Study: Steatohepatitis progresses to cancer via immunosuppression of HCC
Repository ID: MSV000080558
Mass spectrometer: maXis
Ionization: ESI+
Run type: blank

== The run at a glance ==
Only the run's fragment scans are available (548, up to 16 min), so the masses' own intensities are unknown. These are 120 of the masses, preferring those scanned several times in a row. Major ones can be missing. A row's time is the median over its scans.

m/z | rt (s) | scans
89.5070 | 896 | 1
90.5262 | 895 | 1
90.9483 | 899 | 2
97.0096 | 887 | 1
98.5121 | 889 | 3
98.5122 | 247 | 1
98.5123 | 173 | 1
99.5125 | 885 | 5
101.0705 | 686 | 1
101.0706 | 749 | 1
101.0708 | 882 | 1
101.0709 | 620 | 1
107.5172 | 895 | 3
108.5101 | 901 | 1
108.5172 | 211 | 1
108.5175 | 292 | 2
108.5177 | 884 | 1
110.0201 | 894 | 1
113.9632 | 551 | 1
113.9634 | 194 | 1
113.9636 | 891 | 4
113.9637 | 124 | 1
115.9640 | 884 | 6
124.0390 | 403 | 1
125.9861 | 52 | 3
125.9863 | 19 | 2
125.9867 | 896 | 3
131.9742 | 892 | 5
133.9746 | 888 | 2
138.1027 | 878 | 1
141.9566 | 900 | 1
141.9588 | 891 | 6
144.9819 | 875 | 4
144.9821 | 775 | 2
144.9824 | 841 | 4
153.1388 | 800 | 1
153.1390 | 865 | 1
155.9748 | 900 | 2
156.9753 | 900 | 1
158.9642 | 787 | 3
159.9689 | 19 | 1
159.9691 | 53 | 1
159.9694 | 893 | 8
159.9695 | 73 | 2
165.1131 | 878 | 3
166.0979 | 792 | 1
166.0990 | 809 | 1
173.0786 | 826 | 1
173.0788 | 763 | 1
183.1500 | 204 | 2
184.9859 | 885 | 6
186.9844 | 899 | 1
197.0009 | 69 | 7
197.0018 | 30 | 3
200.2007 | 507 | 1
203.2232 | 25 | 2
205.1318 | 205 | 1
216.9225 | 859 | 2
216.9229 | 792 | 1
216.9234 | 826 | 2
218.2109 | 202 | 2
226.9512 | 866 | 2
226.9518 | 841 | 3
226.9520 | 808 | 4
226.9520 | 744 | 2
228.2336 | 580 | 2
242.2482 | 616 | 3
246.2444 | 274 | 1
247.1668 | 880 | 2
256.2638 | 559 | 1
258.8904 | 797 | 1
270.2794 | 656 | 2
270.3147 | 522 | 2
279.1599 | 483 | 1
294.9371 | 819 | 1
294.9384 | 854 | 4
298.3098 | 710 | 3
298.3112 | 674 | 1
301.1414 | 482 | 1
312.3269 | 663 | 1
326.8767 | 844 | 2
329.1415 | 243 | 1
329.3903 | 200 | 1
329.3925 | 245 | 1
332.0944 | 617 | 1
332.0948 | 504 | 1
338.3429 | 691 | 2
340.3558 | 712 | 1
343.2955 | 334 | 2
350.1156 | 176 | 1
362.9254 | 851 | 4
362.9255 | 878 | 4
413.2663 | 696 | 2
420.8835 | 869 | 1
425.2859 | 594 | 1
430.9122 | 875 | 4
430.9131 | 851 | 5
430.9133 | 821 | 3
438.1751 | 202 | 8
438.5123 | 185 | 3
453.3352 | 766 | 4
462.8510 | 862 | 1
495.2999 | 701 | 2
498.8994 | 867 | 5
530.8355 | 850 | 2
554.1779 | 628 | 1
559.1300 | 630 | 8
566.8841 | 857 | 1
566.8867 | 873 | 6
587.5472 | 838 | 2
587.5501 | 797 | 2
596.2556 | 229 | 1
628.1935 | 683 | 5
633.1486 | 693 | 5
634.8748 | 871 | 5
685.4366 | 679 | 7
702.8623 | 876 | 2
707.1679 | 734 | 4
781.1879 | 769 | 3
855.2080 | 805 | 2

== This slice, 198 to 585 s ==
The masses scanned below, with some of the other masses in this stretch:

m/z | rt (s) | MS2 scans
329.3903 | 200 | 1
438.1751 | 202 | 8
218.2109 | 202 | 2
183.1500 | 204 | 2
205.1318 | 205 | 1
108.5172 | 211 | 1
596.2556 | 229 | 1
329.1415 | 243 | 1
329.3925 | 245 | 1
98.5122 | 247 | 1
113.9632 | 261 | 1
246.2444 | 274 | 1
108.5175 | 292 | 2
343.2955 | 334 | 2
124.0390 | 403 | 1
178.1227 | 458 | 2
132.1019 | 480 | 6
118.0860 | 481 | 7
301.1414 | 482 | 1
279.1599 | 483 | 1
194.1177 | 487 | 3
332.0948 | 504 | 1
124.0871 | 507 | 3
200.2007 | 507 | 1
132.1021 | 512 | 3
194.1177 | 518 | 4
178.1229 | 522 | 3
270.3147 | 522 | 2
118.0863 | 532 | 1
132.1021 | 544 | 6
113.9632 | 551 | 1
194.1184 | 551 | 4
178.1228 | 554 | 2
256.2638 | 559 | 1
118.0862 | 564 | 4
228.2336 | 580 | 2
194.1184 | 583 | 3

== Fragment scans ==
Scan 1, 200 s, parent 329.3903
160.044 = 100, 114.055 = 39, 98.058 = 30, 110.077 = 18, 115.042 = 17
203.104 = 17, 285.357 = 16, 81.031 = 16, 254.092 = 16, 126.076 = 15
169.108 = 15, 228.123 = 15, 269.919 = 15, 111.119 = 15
No formula scored well. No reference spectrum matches.

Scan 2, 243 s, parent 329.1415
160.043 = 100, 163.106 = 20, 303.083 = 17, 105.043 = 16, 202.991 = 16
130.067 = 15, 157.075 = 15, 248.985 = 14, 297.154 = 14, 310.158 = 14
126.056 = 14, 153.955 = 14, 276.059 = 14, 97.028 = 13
No formula scored well. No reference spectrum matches.

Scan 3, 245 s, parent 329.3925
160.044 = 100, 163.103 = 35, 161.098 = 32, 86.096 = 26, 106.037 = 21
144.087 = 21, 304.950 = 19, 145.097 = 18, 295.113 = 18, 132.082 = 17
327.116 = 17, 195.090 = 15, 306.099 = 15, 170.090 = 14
No formula scored well. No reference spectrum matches.

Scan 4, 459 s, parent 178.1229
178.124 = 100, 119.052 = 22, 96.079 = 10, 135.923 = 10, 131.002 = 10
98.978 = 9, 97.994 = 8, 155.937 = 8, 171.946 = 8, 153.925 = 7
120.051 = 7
Best ion formula, uncertain: C11H16NO+. This scan alone may not settle the call.

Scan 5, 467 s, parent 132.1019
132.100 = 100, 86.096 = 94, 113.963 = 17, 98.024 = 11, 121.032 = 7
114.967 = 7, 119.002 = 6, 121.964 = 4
Losses from the precursor: CH2O2 to 86.096. Tentative formulas, best first: C6H14NO2+, score 0.18. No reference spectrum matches.

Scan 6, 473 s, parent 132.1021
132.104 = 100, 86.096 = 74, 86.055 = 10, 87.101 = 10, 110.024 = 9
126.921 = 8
Losses from the precursor: CH2O2 to 86.096. Tentative formulas, best first: C6H14NO2+, score 0.12. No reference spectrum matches.

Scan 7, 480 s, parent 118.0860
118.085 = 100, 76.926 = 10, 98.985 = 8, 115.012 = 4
Best ion formula, uncertain: C5H12NO2+.

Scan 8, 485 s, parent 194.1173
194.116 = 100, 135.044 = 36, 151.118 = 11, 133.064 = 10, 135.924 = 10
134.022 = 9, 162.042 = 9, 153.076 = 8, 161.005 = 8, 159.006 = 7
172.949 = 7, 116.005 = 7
Best ion formula, uncertain: C11H16NO2+.

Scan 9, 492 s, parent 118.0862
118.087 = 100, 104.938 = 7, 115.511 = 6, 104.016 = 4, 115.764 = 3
Ion formula C5H12NO2+; adduct and structure open. This scan alone may not settle the call.

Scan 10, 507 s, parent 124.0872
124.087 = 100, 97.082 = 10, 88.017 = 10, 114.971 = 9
Ion formula C6H10N3+; adduct and structure open. This scan alone may not settle the call.

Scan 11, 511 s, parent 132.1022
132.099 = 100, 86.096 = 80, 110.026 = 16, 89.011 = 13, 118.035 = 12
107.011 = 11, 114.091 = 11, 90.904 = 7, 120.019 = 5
Losses from the precursor: H2O to 114.091, CH2O2 to 86.096. Tentative formulas, best first: C6H14NO2+, score 0.57. The first would be C6H13NO2 as [M+H]+. Assuming C6H14NO2+: fragments: 114.091 C6H12NO+, 86.096 C5H12N+. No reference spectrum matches.

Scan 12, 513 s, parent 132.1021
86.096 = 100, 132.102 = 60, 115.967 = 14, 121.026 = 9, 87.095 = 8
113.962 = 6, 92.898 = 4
Tentatively Leucine, CC(C)CC(N)C(=O)O or a related isomer (C6H13NO2, [M+H]+). Estimated probability 0.51. Likely class: Carboxylic acids and derivatives.
Peaks: m/z 132.102 C6H14NO2+ (precursor); m/z 86.096 C5H12N+

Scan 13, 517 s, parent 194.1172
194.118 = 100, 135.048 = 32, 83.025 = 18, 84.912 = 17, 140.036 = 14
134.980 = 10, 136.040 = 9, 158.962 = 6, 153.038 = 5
Ion formula C11H16NO2+; adduct and structure open. This scan alone may not settle the call.

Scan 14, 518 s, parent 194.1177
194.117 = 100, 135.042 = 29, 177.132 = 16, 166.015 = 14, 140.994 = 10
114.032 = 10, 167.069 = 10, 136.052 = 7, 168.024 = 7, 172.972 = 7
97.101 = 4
Best ion formula, uncertain: C11H16NO2+.

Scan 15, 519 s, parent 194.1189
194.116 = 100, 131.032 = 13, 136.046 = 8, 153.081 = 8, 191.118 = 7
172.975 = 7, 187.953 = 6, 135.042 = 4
Ion formula C11H16NO2+; adduct and structure open. This scan alone may not settle the call.

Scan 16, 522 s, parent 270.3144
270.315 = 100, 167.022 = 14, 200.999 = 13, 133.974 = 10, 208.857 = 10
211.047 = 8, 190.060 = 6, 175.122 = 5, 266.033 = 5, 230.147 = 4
Best ion formula, uncertain: C18H40N+. This scan alone may not settle the call.

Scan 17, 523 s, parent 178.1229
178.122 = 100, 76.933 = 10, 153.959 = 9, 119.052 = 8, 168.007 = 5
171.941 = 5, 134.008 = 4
Ion formula C11H16NO+; adduct and structure open. This scan alone may not settle the call.

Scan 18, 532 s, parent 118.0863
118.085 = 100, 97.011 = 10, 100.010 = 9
Best ion formula, uncertain: C5H12NO2+. This scan alone may not settle the call.

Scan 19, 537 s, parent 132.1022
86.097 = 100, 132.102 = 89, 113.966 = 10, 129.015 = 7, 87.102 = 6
Tentatively Leucine, CC(C)CC(N)C(=O)O or a related isomer (C6H13NO2, [M+H]+). Estimated probability 0.61. Likely class: Carboxylic acids and derivatives.
Peaks: m/z 132.102 C6H14NO2+ (precursor); m/z 86.097 C5H12N+

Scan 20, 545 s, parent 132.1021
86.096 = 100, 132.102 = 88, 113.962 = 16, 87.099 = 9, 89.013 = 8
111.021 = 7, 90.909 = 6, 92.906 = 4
Ion C6H14NO2+, likely [M+H]+ of C6H13NO2; structure open. Estimated probability 0.92. Likely class: Carboxylic acids and derivatives. This scan alone may not settle the call.
Structure candidates for C6H13NO2 [M+H]+, most likely first: 41% Leucine, CC(C)CC(N)C(=O)O; 9% Isoleucine, CCC(C)C(N)C(=O)O; 50% other
Peaks: m/z 132.102 C6H14NO2+ (precursor); m/z 86.096 C5H12N+

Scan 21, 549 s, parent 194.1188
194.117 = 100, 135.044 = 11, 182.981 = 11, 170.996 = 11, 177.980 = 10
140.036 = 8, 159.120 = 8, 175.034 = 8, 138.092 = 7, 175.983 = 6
Best ion formula, uncertain: C11H16NO2+. This scan alone may not settle the call.

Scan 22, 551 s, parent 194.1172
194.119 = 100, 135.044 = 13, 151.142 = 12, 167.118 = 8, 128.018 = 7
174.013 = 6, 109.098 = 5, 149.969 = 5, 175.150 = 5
Best ion formula, uncertain: C11H16NO2+. This scan alone may not settle the call.

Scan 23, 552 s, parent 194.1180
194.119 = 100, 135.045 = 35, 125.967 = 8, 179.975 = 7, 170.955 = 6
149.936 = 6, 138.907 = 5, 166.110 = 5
Best ion formula, uncertain: C11H16NO2+.

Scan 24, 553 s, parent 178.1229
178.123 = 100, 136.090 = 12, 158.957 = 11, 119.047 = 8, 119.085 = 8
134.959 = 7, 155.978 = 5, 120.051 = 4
Ion formula C11H16NO+; adduct and structure open. This scan alone may not settle the call.

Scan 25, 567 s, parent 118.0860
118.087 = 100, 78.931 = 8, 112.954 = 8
Best ion formula, uncertain: C5H12NO2+. This scan alone may not settle the call.

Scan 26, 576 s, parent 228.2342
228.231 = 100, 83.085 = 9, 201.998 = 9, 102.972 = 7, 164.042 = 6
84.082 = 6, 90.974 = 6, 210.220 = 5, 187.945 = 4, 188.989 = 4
Best ion formula, uncertain: C14H30NO+. This scan alone may not settle the call.

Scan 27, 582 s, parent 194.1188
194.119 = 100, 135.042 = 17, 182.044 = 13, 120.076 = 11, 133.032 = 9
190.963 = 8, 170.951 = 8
Best ion formula, uncertain: C11H16NO2+. This scan alone may not settle the call.

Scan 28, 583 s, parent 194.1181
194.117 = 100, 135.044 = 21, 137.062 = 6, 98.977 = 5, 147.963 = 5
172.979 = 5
Best ion formula, uncertain: C11H16NO2+. Estimated probability 0.74.
Peaks: m/z 194.117 C11H16NO2+ (precursor); m/z 135.044 C8H7O2+

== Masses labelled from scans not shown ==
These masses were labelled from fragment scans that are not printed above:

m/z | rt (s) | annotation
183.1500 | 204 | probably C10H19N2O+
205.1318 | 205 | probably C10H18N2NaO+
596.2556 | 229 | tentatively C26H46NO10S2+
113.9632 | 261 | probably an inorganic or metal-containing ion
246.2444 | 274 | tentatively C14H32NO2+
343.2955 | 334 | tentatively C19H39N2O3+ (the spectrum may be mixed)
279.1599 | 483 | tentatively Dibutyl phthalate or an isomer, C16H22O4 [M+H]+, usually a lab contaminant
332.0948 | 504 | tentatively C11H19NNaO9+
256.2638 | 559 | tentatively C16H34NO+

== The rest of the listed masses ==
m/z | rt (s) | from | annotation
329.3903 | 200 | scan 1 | unknown
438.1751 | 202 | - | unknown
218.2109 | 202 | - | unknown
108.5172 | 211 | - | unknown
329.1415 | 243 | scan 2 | unknown
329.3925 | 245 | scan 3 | unknown
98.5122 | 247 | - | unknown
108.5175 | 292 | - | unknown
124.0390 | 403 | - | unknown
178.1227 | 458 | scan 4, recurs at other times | tentatively C11H16NO+ (perhaps background, or a peak's tail)
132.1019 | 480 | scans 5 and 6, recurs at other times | unknown (perhaps background, or a peak's tail)
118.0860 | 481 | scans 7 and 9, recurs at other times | tentatively C5H12NO2+ (perhaps background, or a peak's tail)
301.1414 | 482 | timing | probably [M+Na]+ of the molecule that gives 279.1599 (tentatively Dibutyl phthalate or an isomer), usually a lab contaminant
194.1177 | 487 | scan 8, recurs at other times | tentatively C11H16NO2+ (perhaps background, or a peak's tail)
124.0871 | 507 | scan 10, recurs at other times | probably C6H10N3+ (perhaps background, or a peak's tail)
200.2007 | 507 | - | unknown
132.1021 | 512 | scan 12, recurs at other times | tentatively Leucine or an isomer, C6H13NO2 [M+H]+ (perhaps background, or a peak's tail)
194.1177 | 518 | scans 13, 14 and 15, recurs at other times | probably C11H16NO2+ (perhaps background, or a peak's tail)
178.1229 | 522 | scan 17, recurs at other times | probably C11H16NO+ (perhaps background, or a peak's tail)
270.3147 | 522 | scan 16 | tentatively C18H40N+
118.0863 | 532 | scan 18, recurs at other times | tentatively C5H12NO2+ (perhaps background, or a peak's tail)
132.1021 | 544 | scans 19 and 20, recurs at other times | tentatively Leucine or an isomer, C6H13NO2 [M+H]+ (perhaps background, or a peak's tail)
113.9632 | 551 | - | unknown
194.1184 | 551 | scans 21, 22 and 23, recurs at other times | tentatively C11H16NO2+ (perhaps background, or a peak's tail)
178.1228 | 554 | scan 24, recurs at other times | probably C11H16NO+ (perhaps background, or a peak's tail)
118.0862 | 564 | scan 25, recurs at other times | tentatively C5H12NO2+ (perhaps background, or a peak's tail)
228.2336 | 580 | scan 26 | tentatively C14H30NO+
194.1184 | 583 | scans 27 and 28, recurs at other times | tentatively C11H16NO2+ (perhaps background, or a peak's tail)

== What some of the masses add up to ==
- At 483 s, 2 masses probably come from one molecule, tentatively Dibutyl phthalate or an isomer (C16H22O4), usually a lab contaminant: 279.1599 [M+H]+ and 301.1414 [M+Na]+.